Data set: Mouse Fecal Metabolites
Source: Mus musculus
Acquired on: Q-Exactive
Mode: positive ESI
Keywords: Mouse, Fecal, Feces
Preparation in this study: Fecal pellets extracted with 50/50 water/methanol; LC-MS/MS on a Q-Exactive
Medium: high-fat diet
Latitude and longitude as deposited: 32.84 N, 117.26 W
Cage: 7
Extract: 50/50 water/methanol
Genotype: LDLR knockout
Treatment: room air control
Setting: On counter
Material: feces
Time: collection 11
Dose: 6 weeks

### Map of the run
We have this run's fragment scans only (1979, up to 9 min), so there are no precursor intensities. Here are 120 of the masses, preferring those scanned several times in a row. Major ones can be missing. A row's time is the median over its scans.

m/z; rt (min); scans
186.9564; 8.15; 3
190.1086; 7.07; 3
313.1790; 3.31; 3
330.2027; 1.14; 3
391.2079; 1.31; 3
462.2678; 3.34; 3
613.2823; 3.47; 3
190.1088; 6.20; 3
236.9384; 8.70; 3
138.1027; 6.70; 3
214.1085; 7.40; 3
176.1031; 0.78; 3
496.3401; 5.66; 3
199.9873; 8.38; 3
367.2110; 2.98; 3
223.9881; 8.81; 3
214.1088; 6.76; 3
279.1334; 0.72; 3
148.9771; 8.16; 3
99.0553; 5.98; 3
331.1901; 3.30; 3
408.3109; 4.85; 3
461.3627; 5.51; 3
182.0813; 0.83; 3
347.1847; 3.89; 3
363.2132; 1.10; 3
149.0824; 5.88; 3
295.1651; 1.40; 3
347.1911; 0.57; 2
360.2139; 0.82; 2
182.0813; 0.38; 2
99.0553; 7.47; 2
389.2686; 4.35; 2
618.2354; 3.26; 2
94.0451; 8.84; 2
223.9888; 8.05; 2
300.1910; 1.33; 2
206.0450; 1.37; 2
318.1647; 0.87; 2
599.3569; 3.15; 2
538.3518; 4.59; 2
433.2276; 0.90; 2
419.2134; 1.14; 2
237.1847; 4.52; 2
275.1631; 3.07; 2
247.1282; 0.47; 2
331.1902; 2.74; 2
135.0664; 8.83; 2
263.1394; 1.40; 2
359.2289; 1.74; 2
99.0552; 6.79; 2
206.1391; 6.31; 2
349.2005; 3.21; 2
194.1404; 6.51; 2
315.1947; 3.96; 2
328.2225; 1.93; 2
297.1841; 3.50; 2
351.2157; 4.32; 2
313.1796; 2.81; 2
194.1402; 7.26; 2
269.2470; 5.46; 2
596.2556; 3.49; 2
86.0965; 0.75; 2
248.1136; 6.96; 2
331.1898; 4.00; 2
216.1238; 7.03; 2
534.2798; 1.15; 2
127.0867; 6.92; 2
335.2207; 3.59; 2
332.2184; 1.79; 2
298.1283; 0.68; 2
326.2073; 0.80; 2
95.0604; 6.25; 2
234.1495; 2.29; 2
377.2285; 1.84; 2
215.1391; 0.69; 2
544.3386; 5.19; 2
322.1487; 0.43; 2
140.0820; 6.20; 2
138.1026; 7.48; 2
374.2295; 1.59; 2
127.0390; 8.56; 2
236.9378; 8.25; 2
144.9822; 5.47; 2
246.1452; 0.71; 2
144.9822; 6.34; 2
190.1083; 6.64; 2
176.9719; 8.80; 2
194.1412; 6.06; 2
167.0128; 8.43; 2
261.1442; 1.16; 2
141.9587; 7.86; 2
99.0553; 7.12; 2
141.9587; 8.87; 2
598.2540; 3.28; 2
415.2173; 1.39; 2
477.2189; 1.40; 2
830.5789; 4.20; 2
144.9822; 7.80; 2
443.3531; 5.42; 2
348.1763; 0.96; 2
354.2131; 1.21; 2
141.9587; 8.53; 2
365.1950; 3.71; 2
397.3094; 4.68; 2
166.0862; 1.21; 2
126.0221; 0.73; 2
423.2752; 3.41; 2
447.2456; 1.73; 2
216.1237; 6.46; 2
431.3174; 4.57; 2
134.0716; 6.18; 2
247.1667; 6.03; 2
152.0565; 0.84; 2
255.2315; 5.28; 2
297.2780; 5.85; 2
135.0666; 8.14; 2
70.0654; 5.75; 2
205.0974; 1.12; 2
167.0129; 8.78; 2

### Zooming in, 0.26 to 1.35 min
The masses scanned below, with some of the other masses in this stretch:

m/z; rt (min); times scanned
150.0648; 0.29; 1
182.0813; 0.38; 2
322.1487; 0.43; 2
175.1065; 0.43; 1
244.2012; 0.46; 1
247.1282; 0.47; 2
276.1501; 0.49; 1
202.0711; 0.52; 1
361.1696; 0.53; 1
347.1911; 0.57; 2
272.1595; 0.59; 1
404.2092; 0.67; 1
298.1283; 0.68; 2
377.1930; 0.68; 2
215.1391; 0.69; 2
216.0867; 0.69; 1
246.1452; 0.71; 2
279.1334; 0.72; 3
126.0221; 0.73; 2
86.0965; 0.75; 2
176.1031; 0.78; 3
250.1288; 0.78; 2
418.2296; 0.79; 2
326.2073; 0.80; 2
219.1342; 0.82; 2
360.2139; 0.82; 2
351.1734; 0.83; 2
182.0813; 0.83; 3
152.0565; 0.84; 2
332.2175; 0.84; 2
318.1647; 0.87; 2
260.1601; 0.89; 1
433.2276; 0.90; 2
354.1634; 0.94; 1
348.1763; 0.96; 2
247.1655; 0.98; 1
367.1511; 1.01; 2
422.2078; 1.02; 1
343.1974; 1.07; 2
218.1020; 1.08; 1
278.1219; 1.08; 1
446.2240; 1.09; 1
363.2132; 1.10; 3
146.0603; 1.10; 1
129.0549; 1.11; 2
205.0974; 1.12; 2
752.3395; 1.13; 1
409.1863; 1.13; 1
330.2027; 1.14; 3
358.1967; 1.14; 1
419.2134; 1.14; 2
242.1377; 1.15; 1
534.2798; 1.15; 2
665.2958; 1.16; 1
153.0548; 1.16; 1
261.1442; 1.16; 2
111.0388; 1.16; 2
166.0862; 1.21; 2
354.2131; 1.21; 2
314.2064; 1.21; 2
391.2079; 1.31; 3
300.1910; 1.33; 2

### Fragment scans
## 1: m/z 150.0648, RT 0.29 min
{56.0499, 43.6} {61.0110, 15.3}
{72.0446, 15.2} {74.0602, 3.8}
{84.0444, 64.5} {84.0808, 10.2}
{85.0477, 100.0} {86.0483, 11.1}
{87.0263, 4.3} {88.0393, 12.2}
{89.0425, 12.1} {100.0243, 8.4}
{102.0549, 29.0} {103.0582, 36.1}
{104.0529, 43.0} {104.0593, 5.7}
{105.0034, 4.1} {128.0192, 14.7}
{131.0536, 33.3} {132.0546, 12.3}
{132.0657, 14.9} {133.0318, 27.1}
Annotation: Small ions: 102.0549 C4H8NO2+, 88.0393 C3H6NO2+, 84.0444 C4H6NO+, 72.0446 C3H6NO+, 56.0499 C3H6N+. Often a marker: 84.0444 (glutamate or glutamine fragment); isomers are possible. No formula scored well. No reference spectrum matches.

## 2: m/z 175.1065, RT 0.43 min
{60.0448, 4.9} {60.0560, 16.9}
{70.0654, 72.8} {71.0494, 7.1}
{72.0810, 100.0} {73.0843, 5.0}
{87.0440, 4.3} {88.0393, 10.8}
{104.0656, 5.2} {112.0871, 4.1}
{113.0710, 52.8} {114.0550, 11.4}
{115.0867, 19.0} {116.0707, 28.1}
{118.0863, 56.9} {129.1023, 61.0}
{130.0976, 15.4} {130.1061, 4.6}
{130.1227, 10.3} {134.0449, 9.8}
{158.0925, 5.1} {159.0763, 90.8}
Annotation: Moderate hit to Gly-Val, NCC(=O)NC(C(=O)O)C(C)C; C7H14N2O3 as [M+H]+. The formula is firmer than the structure.
Annotated peaks: 70.0654 = C4H8N+ | 72.0810 = C4H10N+ | 87.0440 = C4H7O2+ loss of C3H8N2O | 113.0710 = C5H9N2O+ loss of C2H6O2 | 114.0550 = C5H8NO2+ loss of C2H7NO | 115.0867 = C5H11N2O+ loss of C2H4O2 | 116.0707 = C5H10NO2+ loss of C2H5NO | 118.0863 = C5H12NO2+ loss of C2H3NO | 129.1023 = C6H13N2O+ loss of CH2O2 | 159.0763 = C6H11N2O3+ loss of CH4

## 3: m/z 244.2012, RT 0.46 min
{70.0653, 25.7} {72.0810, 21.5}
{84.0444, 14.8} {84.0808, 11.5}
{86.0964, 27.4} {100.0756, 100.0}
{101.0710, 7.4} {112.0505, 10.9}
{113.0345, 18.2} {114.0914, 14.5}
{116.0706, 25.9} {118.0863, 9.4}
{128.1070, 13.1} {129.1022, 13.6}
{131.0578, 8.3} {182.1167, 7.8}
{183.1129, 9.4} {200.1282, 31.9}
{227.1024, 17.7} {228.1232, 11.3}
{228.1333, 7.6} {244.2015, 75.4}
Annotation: Best ion formula, uncertain: C12H26N3O2+. This scan alone may not settle the call. Confidence 0.85.
Annotated peaks: 70.0653 = C4H8N+ | 72.0810 = C4H10N+ | 84.0444 = C4H6NO+ | 84.0808 = C5H10N+ | 86.0964 = C5H12N+ | 100.0756 = C5H10NO+ | 101.0710 = C4H9N2O+ | 112.0505 = C4H6N3O+ | 113.0345 = C4H5N2O2+ | 114.0914 = C6H12NO+ | 116.0706 = C5H10NO2+ | 118.0863 = C5H12NO2+ | 128.1070 = C7H14NO+ | 129.1022 = C6H13N2O+ | 244.2015 = C12H26N3O2+ precursor

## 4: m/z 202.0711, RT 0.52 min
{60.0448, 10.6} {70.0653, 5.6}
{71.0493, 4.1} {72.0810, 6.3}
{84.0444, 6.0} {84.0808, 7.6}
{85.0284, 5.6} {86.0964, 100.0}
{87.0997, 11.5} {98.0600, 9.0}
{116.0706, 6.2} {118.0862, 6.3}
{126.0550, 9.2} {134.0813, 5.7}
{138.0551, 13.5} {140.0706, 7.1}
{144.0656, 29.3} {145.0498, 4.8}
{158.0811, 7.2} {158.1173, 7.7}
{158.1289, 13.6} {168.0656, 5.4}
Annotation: Best ion formula, uncertain: C8H12NO5+. Confidence 0.77.
Annotated peaks: 60.0448 = C2H6NO+ | 70.0653 = C4H8N+ | 71.0493 = C4H7O+ | 72.0810 = C4H10N+ | 84.0444 = C4H6NO+ | 84.0808 = C5H10N+ | 85.0284 = C4H5O2+ | 86.0964 = C5H12N+ | 98.0600 = C5H8NO+ | 116.0706 = C5H10NO2+ loss of C3H2O3 | 118.0862 = C5H12NO2+ loss of C3O3 | 126.0550 = C6H8NO2+ loss of C2H4O3 | 138.0551 = C7H8NO2+ loss of CH2O2 + H2O | 140.0706 = C7H10NO2+ loss of CH2O3 | 144.0656 = C6H10NO3+ loss of C2H2O2 | 145.0498 = C6H9O4+ loss of C2H3NO | 158.0811 = C7H12NO3+ loss of CO2

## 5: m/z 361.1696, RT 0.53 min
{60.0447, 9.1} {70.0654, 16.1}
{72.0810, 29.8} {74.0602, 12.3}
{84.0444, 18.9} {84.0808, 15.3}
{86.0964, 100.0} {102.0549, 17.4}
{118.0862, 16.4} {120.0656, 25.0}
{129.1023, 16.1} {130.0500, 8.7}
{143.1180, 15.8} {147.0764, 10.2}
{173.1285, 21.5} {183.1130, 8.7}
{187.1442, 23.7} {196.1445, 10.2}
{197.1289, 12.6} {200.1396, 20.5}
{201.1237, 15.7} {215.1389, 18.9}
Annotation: Ion C14H25N4O7+, likely [M+H]+ of C14H24N4O7; structure open. Confidence 0.92.
Annotated peaks: 60.0447 = C2H6NO+ | 70.0654 = C4H8N+ | 72.0810 = C4H10N+ | 74.0602 = C3H8NO+ | 84.0444 = C4H6NO+ | 84.0808 = C5H10N+ | 86.0964 = C5H12N+ | 102.0549 = C4H8NO2+ | 118.0862 = C5H12NO2+ | 120.0656 = C4H10NO3+ | 129.1023 = C6H13N2O+ | 130.0500 = C5H8NO3+ | 143.1180 = C7H15N2O+ | 147.0764 = C5H11N2O3+ | 173.1285 = C8H17N2O2+ | 183.1130 = C9H15N2O2+ | 187.1442 = C9H19N2O2+ | 196.1445 = C10H18N3O+ | 197.1289 = C10H17N2O2+ | 200.1396 = C9H18N3O2+ | 201.1237 = C9H17N2O3+ | 215.1389 = C10H19N2O3+

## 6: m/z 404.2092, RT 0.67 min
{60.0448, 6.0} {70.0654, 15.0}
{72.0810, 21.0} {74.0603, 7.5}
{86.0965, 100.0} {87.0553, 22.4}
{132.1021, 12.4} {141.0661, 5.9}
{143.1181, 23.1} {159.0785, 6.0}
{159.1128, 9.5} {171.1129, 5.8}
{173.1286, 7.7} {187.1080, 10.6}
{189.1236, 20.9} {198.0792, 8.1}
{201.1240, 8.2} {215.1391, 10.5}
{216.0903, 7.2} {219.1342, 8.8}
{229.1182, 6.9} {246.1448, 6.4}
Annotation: Small ions: 87.0553 C3H7N2O+, 86.0965 C5H12N+, 74.0603 C3H8NO+, 72.0810 C4H10N+, 70.0654 C4H8N+, 60.0448 C2H6NO+. Often a marker: 86.0965 (leucine or isoleucine immonium); isomers are possible. No formula scored well. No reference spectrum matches.

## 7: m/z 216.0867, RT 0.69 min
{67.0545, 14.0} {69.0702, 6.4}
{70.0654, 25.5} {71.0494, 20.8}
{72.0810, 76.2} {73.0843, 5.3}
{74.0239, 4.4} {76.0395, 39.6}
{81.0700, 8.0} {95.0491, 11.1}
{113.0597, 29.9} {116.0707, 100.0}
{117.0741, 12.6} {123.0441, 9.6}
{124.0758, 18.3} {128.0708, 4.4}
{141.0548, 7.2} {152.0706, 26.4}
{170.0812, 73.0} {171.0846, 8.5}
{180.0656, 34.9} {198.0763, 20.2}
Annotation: Composition C9H14NO5+; not identified further. Confidence 1.00.
Annotated peaks: 67.0545 = C5H7+ | 69.0702 = C5H9+ | 70.0654 = C4H8N+ | 71.0494 = C4H7O+ | 72.0810 = C4H10N+ | 74.0239 = C2H4NO2+ | 76.0395 = C2H6NO2+ | 81.0700 = C6H9+ | 95.0491 = C6H7O+ | 113.0597 = C6H9O2+ | 116.0707 = C5H10NO2+ | 123.0441 = C7H7O2+ loss of C2H7NO3 | 124.0758 = C7H10NO+ loss of C2H4O4 | 128.0708 = C6H10NO2+ loss of C3H4O3 | 141.0548 = C7H9O3+ loss of C2H5NO2 | 152.0706 = C8H10NO2+ loss of CH2O2 + H2O | 170.0812 = C8H12NO3+ loss of CH2O2 | 180.0656 = C9H10NO3+ loss of 2 H2O | 198.0763 = C9H12NO4+ loss of H2O

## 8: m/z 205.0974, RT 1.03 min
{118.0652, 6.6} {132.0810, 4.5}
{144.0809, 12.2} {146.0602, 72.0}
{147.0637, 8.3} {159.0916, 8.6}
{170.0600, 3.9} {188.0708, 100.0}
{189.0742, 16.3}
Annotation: C11H12N2O2, seen as [M+H]+. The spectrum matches Tryptophan, NC(Cc1c[nH]c2ccccc12)C(=O)O (MSI level 2). The isomer O=C(O)CNCc1c[nH]c2ccccc12 fits about as well.
Annotated peaks: 118.0652 = C8H8N+ loss of C3H5NO2 | 132.0810 = C9H10N+ loss of C2H3NO2 | 144.0809 = C10H10N+ loss of CH3NO2 | 146.0602 = C9H8NO+ loss of C2H5NO | 159.0916 = C10H11N2+ loss of CH2O2 | 170.0600 = C11H8NO+ loss of H2O + NH3 | 188.0708 = C11H10NO2+ loss of NH3

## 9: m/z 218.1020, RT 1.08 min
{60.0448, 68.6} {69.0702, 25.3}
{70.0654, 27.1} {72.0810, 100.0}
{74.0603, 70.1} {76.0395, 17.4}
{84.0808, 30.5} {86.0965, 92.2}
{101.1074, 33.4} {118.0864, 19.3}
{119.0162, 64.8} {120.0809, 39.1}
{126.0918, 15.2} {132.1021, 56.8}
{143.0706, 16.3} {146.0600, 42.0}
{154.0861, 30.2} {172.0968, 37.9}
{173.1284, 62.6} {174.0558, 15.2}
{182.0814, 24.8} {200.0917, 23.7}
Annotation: Ion C9H16NO5+, likely [M+H]+ of C9H15NO5; structure open. Confidence 0.98. Class: Carboxylic acids and derivatives.
Candidates for C9H15NO5 [M+H]+, with the chance of each: O=C(O)CCCCCC(=O)NCC(=O)O (in silico) (6%) | 2-(3-carboxypropanoylamino)-3-methylbutanoic acid, CC(C)C(NC(=O)CCC(=O)O)C(=O)O (4%) | other (90%)
Annotated peaks: 60.0448 = C2H6NO+ | 69.0702 = C5H9+ | 70.0654 = C4H8N+ | 72.0810 = C4H10N+ | 74.0603 = C3H8NO+ | 76.0395 = C2H6NO2+ | 84.0808 = C5H10N+ | 86.0965 = C5H12N+ | 118.0864 = C5H12NO2+ | 120.0809 = C8H10N+ | 126.0918 = C7H12NO+ loss of C2H4O4 | 132.1021 = C6H14NO2+ loss of C3H2O3 | 143.0706 = C7H11O3+ loss of C2H5NO2 | 146.0600 = C9H8NO+ | 154.0861 = C8H12NO2+ loss of CH2O2 + H2O | 172.0968 = C8H14NO3+ loss of CH2O2 | 182.0814 = C9H12NO3+ loss of 2 H2O | 200.0917 = C9H14NO4+ loss of H2O

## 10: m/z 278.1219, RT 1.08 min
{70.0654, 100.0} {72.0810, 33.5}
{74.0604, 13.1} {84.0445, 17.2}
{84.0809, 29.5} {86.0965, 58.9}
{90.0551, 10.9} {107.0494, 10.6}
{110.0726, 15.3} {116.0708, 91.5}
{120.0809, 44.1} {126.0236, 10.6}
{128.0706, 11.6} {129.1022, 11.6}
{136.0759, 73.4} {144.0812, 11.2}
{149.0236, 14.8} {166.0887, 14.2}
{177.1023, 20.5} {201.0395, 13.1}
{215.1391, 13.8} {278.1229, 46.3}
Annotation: Best ion formula, uncertain: C11H20NO7+. This scan alone may not settle the call. Confidence 0.74.
Annotated peaks: 70.0654 = C4H8N+ | 72.0810 = C4H10N+ | 74.0604 = C3H8NO+ | 84.0445 = C4H6NO+ | 84.0809 = C5H10N+ | 86.0965 = C5H12N+ | 90.0551 = C3H8NO2+ | 107.0494 = C7H7O+ | 116.0708 = C5H10NO2+ | 120.0809 = C8H10N+ | 128.0706 = C6H10NO2+ | 136.0759 = C8H10NO+ | 144.0812 = C10H10N+ | 149.0236 = C8H5O3+ | 201.0395 = C8H9O6+ | 278.1229 = C11H20NO7+ precursor

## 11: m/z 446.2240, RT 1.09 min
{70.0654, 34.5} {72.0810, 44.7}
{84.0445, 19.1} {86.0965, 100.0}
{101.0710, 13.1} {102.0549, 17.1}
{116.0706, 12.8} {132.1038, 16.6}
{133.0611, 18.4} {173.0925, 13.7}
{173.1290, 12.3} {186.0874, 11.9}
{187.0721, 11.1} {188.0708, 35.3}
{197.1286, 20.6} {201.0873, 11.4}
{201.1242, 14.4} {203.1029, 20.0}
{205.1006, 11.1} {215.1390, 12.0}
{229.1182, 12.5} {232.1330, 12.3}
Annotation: Ion C18H32N5O8+, likely [M+H]+ of C18H31N5O8; structure open. This scan alone may not settle the call. Confidence 0.86.
Annotated peaks: 70.0654 = C4H8N+ | 72.0810 = C4H10N+ | 84.0445 = C4H6NO+ | 86.0965 = C5H12N+ | 101.0710 = C4H9N2O+ | 102.0549 = C4H8NO2+ | 116.0706 = C5H10NO2+ | 133.0611 = C4H9N2O3+ | 173.0925 = C7H13N2O3+ | 173.1290 = C8H17N2O2+ | 186.0874 = C7H12N3O3+ | 187.0721 = C7H11N2O4+ | 188.0708 = C11H10NO2+ | 197.1286 = C10H17N2O2+ | 201.0873 = C8H13N2O4+ | 201.1242 = C9H17N2O3+ | 203.1029 = C8H15N2O4+ | 215.1390 = C10H19N2O3+ | 229.1182 = C10H17N2O4+ | 232.1330 = C14H18NO2+

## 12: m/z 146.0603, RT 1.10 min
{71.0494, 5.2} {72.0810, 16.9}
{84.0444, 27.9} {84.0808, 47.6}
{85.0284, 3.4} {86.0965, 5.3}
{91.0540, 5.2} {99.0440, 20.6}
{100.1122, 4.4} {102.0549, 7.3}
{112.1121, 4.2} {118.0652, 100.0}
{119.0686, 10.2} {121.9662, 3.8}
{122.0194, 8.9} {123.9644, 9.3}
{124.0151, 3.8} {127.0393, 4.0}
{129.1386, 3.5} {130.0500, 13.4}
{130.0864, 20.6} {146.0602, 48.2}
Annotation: Composition C9H8NO+; not identified further.

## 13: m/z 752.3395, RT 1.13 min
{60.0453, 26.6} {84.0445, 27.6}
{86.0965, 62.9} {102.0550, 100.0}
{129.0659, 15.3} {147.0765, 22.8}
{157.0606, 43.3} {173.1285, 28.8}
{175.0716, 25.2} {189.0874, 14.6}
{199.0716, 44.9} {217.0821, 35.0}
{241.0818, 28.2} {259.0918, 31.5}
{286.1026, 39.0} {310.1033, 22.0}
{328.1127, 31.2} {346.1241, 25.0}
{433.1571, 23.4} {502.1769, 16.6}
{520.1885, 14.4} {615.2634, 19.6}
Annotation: Level 4: C32H54N3O17+.
Annotated peaks: 60.0453 = C2H6NO+ | 84.0445 = C4H6NO+ | 86.0965 = C5H12N+ | 102.0550 = C4H8NO2+ | 129.0659 = C5H9N2O2+ | 147.0765 = C5H11N2O3+ | 157.0606 = C6H9N2O3+ | 173.1285 = C8H17N2O2+ | 175.0716 = C6H11N2O4+ | 189.0874 = C7H13N2O4+ | 199.0716 = C8H11N2O4+ | 217.0821 = C8H13N2O5+ | 241.0818 = C10H13N2O5+ | 259.0918 = C10H15N2O6+ | 286.1026 = C11H16N3O6+ | 310.1033 = C13H16N3O6+ | 433.1571 = C15H29O14+ | 502.1769 = C18H32NO15+ | 520.1885 = C18H34NO16+

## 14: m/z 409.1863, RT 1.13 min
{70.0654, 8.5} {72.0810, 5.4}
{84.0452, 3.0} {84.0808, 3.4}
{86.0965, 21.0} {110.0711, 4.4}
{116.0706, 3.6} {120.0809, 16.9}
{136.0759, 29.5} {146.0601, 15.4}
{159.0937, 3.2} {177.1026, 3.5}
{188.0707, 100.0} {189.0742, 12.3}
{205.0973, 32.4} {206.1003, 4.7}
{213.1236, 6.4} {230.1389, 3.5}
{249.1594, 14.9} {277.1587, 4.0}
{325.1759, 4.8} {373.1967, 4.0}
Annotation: Appears at about the same time as scan 8, and the two masses fit one molecule, C11H12N2O2, as [M+H]+ there and [2M+H]+ here. So this ion is probably C22H25N4O4+.
Annotated peaks: 70.0654 = C4H8N+ | 72.0810 = C4H10N+ | 86.0965 = C5H12N+ | 110.0711 = C5H8N3+ | 120.0809 = C8H10N+ | 136.0759 = C8H10NO+ | 146.0601 = C9H8NO+ | 188.0707 = C11H10NO2+ | 205.0973 = C11H13N2O2+ | 213.1236 = C10H17N2O3+ | 249.1594 = C14H21N2O2+

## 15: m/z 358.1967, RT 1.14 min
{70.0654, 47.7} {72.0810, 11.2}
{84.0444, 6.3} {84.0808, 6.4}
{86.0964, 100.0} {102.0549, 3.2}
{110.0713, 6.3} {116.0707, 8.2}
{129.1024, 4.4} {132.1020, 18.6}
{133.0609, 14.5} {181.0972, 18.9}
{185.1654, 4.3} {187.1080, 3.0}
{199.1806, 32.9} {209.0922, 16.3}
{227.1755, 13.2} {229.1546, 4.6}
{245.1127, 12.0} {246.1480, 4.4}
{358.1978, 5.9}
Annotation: Ion C16H28N3O6+, likely [M+H]+ of C16H27N3O6; structure open. Confidence 0.99. Class: Carboxylic acids and derivatives.
Candidates for C16H27N3O6 [M+H]+, with the chance of each: Pro-Glu-Ile, CCC(C)C(NC(=O)C(CCC(=O)O)NC(=O)C1CCCN1)C(=O)O (12%) | Glu-Ile-Pro, CCC(C)C(NC(=O)C(N)CCC(=O)O)C(=O)N1CCCC1C(=O)O (3%) | other (85%)
Annotated peaks: 70.0654 = C4H8N+ | 72.0810 = C4H10N+ | 84.0444 = C4H6NO+ | 84.0808 = C5H10N+ | 86.0964 = C5H12N+ | 110.0713 = C5H8N3+ | 116.0707 = C5H10NO2+ | 129.1024 = C6H13N2O+ | 132.1020 = C6H14NO2+ | 133.0609 = C4H9N2O3+ | 181.0972 = C9H13N2O2+ | 185.1654 = C10H21N2O+ | 199.1806 = C11H23N2O+ | 209.0922 = C10H13N2O3+ | 227.1755 = C12H23N2O2+ | 229.1546 = C11H21N2O3+ | 245.1127 = C10H17N2O5+ | 246.1480 = C15H20NO2+ | 358.1978 = C16H28N3O6+ precursor

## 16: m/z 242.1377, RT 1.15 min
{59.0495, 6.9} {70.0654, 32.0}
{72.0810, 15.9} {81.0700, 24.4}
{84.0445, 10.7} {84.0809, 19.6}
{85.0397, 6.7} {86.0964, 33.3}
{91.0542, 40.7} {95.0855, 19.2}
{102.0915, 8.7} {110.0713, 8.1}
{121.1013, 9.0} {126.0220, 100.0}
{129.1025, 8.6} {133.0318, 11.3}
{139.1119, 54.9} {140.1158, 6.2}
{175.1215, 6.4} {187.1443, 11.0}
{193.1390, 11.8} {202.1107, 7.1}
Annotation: Best ion formula, uncertain: C12H20NO4+. Another ion of the same compound would help confirm this. Confidence 0.77.
Annotated peaks: 59.0495 = C3H7O+ | 70.0654 = C4H8N+ | 72.0810 = C4H10N+ | 81.0700 = C6H9+ | 84.0445 = C4H6NO+ | 84.0809 = C5H10N+ | 86.0964 = C5H12N+ | 91.0542 = C7H7+ | 95.0855 = C7H11+ | 102.0915 = C5H12NO+ | 121.1013 = C9H13+ | 139.1119 = C9H15O+

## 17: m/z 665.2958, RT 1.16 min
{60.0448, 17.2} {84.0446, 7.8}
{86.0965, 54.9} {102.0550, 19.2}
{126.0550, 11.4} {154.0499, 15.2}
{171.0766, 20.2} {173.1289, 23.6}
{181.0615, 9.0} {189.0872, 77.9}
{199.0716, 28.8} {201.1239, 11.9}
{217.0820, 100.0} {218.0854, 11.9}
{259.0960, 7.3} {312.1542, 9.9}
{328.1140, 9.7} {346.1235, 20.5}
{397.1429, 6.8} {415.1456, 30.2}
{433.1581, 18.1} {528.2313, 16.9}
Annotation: Ion C26H45N6O14+, likely [M+H]+ of C26H44N6O14; structure open. Confidence 0.95.
Annotated peaks: 60.0448 = C2H6NO+ | 84.0446 = C4H6NO+ | 86.0965 = C5H12N+ | 102.0550 = C4H8NO2+ | 126.0550 = C6H8NO2+ | 154.0499 = C7H8NO3+ | 171.0766 = C7H11N2O3+ | 173.1289 = C8H17N2O2+ | 181.0615 = C8H9N2O3+ | 201.1239 = C9H17N2O3+ | 259.0960 = C15H15O4+ | 397.1429 = C9H25N4O13+

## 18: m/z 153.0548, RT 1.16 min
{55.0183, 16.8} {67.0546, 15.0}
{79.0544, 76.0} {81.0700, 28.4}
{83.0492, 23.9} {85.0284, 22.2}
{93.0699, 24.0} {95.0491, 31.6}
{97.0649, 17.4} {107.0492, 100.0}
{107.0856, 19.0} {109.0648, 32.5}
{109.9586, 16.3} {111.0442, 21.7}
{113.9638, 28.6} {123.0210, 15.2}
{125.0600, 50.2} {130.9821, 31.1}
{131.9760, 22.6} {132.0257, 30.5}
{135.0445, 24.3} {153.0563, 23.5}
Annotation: Composition C8H9O3+; not identified further. Confidence 1.00.
Annotated peaks: 55.0183 = C3H3O+ loss of C5H6O2 | 67.0546 = C5H7+ loss of C3H2O3 | 79.0544 = C6H7+ loss of C2H2O3 | 81.0700 = C6H9+ loss of C2O3 | 83.0492 = C5H7O+ loss of C3H2O2 | 85.0284 = C4H5O2+ loss of C4H4O | 95.0491 = C6H7O+ loss of C2H2O2 | 97.0649 = C6H9O+ loss of C2O2 | 107.0492 = C7H7O+ loss of CH2O2 | 109.0648 = C7H9O+ loss of CO2 | 111.0442 = C6H7O2+ loss of C2H2O | 125.0600 = C7H9O2+ loss of CO | 135.0445 = C8H7O2+ loss of H2O | 153.0563 = C8H9O3+ precursor

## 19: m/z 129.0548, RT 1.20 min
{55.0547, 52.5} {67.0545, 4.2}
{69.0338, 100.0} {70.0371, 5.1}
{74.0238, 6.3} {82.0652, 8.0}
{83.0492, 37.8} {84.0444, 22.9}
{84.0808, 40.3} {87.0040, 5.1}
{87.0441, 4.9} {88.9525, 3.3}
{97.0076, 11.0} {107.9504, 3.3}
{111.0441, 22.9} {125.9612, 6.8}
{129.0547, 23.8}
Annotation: Losses from the precursor: H2O to 111.0441, CH2O2 to 83.0492, C2H4O2 to 69.0338, C2H2O3 to 55.0547. Small ions: 84.0444 C4H6NO+, 74.0238 C2H4NO2+, 55.0547 C4H7+. Often a marker: 84.0444 (glutamate or glutamine fragment); isomers are possible. No formula scored well. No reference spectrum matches.

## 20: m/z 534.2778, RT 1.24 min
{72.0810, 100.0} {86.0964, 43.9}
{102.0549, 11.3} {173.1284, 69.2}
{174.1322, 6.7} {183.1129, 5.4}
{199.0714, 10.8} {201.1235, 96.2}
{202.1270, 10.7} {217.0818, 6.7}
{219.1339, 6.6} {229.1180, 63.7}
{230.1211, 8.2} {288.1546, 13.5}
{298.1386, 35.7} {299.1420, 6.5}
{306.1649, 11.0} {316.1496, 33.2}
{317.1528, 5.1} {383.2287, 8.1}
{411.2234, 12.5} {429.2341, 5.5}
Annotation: Ion C22H40N5O10+, likely [M+H]+ of C22H39N5O10; structure open. Confidence 0.99.
Candidates for C22H39N5O10 [M+H]+, with the chance of each: CC(C)CC(NC(=O)C(CO)NC(=O)C(CCC(=O)O)NC(=O)C(N)C(C)C)C(=O)NC(CO)C(=O)O (in silico) (6%) | CCC(C)C(NC(=O)C(CO)NC(=O)C(CCC(=O)O)NC(=O)C(N)C(C)C)C(=O)NC(CO)C(=O)O (in silico) (4%) | other (90%)
Annotated peaks: 72.0810 = C4H10N+ | 86.0964 = C5H12N+ | 102.0549 = C4H8NO2+ | 173.1284 = C8H17N2O2+ | 183.1129 = C9H15N2O2+ | 199.0714 = C8H11N2O4+ | 201.1235 = C9H17N2O3+ | 217.0818 = C8H13N2O5+ | 219.1339 = C9H19N2O4+ | 229.1180 = C10H17N2O4+ | 288.1546 = C12H22N3O5+ | 298.1386 = C13H20N3O5+ | 306.1649 = C12H24N3O6+ | 316.1496 = C13H22N3O6+ | 429.2341 = C19H33N4O7+

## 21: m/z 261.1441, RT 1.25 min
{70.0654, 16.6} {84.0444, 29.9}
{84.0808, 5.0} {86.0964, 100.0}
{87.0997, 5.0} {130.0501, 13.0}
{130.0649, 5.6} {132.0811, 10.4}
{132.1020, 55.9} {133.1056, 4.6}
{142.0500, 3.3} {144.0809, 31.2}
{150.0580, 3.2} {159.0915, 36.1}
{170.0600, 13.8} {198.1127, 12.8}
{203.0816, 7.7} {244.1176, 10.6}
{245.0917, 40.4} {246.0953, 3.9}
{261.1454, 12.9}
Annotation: Composition C11H21N2O5+; not identified further. Confidence 1.00.
Annotated peaks: 70.0654 = C4H8N+ | 84.0444 = C4H6NO+ | 84.0808 = C5H10N+ | 86.0964 = C5H12N+ | 130.0501 = C5H8NO3+ | 130.0649 = C9H8N+ | 132.0811 = C9H10N+ | 132.1020 = C6H14NO2+ | 144.0809 = C10H10N+ | 159.0915 = C10H11N2+ | 198.1127 = C10H16NO3+ loss of CH5NO2 | 244.1176 = C11H18NO5+ loss of NH3 | 261.1454 = C11H21N2O5+ precursor

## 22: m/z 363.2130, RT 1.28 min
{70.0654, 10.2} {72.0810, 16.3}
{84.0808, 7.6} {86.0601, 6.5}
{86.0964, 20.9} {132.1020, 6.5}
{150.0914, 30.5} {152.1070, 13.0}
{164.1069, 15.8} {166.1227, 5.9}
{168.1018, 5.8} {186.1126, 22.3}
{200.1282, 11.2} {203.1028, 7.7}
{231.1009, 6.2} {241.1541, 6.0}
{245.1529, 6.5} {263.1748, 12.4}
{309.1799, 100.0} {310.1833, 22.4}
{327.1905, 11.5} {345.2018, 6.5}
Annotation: Ion C16H31N2O7+, likely [M+H]+ of C16H30N2O7; structure open. Confidence 0.85.
Annotated peaks: 70.0654 = C4H8N+ | 72.0810 = C4H10N+ | 84.0808 = C5H10N+ | 86.0601 = C4H8NO+ | 86.0964 = C5H12N+ | 132.1020 = C6H14NO2+ | 150.0914 = C9H12NO+ | 152.1070 = C9H14NO+ | 164.1069 = C10H14NO+ | 166.1227 = C10H16NO+ | 168.1018 = C9H14NO2+ | 186.1126 = C9H16NO3+ | 200.1282 = C10H18NO3+ | 203.1028 = C8H15N2O4+ | 231.1009 = C14H15O3+ | 241.1541 = C12H21N2O3+ | 263.1748 = C15H23N2O2+ | 309.1799 = C16H25N2O4+ loss of 3 H2O | 327.1905 = C16H27N2O5+ loss of 2 H2O | 345.2018 = C16H29N2O6+ loss of H2O

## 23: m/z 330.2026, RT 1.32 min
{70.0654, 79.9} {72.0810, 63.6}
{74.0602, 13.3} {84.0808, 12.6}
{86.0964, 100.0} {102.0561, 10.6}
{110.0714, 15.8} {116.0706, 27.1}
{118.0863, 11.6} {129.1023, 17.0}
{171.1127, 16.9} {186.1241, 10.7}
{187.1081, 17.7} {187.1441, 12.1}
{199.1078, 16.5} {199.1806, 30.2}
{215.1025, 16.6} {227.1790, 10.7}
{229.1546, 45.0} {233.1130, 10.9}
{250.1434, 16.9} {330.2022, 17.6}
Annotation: Ion C15H28N3O5+, likely [M+H]+ of C15H27N3O5; structure open. Confidence 0.84.
Annotated peaks: 70.0654 = C4H8N+ | 72.0810 = C4H10N+ | 74.0602 = C3H8NO+ | 84.0808 = C5H10N+ | 86.0964 = C5H12N+ | 110.0714 = C5H8N3+ | 116.0706 = C5H10NO2+ | 118.0863 = C5H12NO2+ | 129.1023 = C6H13N2O+ | 171.1127 = C8H15N2O2+ | 186.1241 = C8H16N3O2+ | 187.1081 = C8H15N2O3+ | 187.1441 = C9H19N2O2+ | 199.1078 = C9H15N2O3+ | 199.1806 = C11H23N2O+ | 215.1025 = C9H15N2O4+ | 229.1546 = C11H21N2O3+ | 233.1130 = C9H17N2O5+ loss of C6H11N | 250.1434 = C14H20NO3+ | 330.2022 = C15H28N3O5+ precursor

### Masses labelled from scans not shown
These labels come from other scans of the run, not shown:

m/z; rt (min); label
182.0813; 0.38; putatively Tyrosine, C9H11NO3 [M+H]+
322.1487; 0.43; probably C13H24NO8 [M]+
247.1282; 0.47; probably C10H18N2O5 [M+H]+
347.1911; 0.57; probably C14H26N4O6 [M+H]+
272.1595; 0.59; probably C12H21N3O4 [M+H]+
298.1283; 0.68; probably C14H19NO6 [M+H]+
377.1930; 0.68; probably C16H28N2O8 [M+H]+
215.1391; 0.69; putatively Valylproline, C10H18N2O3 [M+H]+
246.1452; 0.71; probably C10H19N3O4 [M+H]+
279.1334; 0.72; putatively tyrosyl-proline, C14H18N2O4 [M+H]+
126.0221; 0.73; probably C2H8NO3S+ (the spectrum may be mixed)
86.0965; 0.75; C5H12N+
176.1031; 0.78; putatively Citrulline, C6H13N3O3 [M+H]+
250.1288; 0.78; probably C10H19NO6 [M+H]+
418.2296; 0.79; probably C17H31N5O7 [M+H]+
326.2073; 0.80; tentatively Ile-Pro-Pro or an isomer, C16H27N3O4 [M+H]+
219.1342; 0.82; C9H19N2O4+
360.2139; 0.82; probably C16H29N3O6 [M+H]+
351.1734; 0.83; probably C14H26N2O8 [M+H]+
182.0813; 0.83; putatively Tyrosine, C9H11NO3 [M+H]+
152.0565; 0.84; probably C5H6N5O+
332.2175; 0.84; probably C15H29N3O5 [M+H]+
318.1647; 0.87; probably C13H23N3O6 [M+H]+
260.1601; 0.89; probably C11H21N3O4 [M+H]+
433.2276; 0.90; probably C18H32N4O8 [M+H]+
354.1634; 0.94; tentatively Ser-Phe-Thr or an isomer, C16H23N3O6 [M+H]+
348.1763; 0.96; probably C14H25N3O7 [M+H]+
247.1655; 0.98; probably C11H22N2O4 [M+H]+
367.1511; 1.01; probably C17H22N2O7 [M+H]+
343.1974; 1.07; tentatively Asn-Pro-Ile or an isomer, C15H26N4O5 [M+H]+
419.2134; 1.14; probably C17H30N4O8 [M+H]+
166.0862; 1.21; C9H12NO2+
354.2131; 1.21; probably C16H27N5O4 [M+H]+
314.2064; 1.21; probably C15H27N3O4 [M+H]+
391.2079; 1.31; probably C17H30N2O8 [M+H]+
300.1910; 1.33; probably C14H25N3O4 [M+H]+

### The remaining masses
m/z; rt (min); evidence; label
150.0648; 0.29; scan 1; not assigned
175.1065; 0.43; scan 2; tentatively Gly-Val or an isomer, C7H14N2O3 [M+H]+
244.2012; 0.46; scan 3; tentatively C12H26N3O2+
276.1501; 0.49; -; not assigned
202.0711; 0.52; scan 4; tentatively C8H12NO5+
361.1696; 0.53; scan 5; probably C14H24N4O7 [M+H]+
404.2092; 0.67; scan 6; not assigned
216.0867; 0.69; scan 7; C9H14NO5+
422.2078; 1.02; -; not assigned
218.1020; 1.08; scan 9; probably C9H15NO5 [M+H]+
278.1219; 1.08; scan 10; tentatively C11H20NO7+
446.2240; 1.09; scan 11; probably C18H31N5O8 [M+H]+
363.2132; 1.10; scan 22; probably C16H30N2O7 [M+H]+
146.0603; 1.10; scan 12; probably C9H8NO+
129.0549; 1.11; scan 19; not assigned
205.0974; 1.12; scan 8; putatively Tryptophan or an isomer, C11H12N2O2 [M+H]+
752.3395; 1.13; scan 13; C32H54N3O17+
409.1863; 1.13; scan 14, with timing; probably [2M+H]+ of the molecule that gives 205.0974 (putatively Tryptophan or an isomer)
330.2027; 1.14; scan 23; probably C15H27N3O5 [M+H]+
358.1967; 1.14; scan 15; probably C16H27N3O6 [M+H]+
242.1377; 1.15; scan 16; tentatively C12H20NO4+
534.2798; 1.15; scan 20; probably C22H39N5O10 [M+H]+
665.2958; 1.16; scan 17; probably C26H44N6O14 [M+H]+
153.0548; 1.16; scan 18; C8H9O3+
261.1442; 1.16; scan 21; C11H21N2O5+
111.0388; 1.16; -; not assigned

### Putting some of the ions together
- At 1.12 min, 2 masses probably come from one molecule, putatively Tryptophan or an isomer (C11H12N2O2): 205.0974 [M+H]+ and 409.1863 [2M+H]+.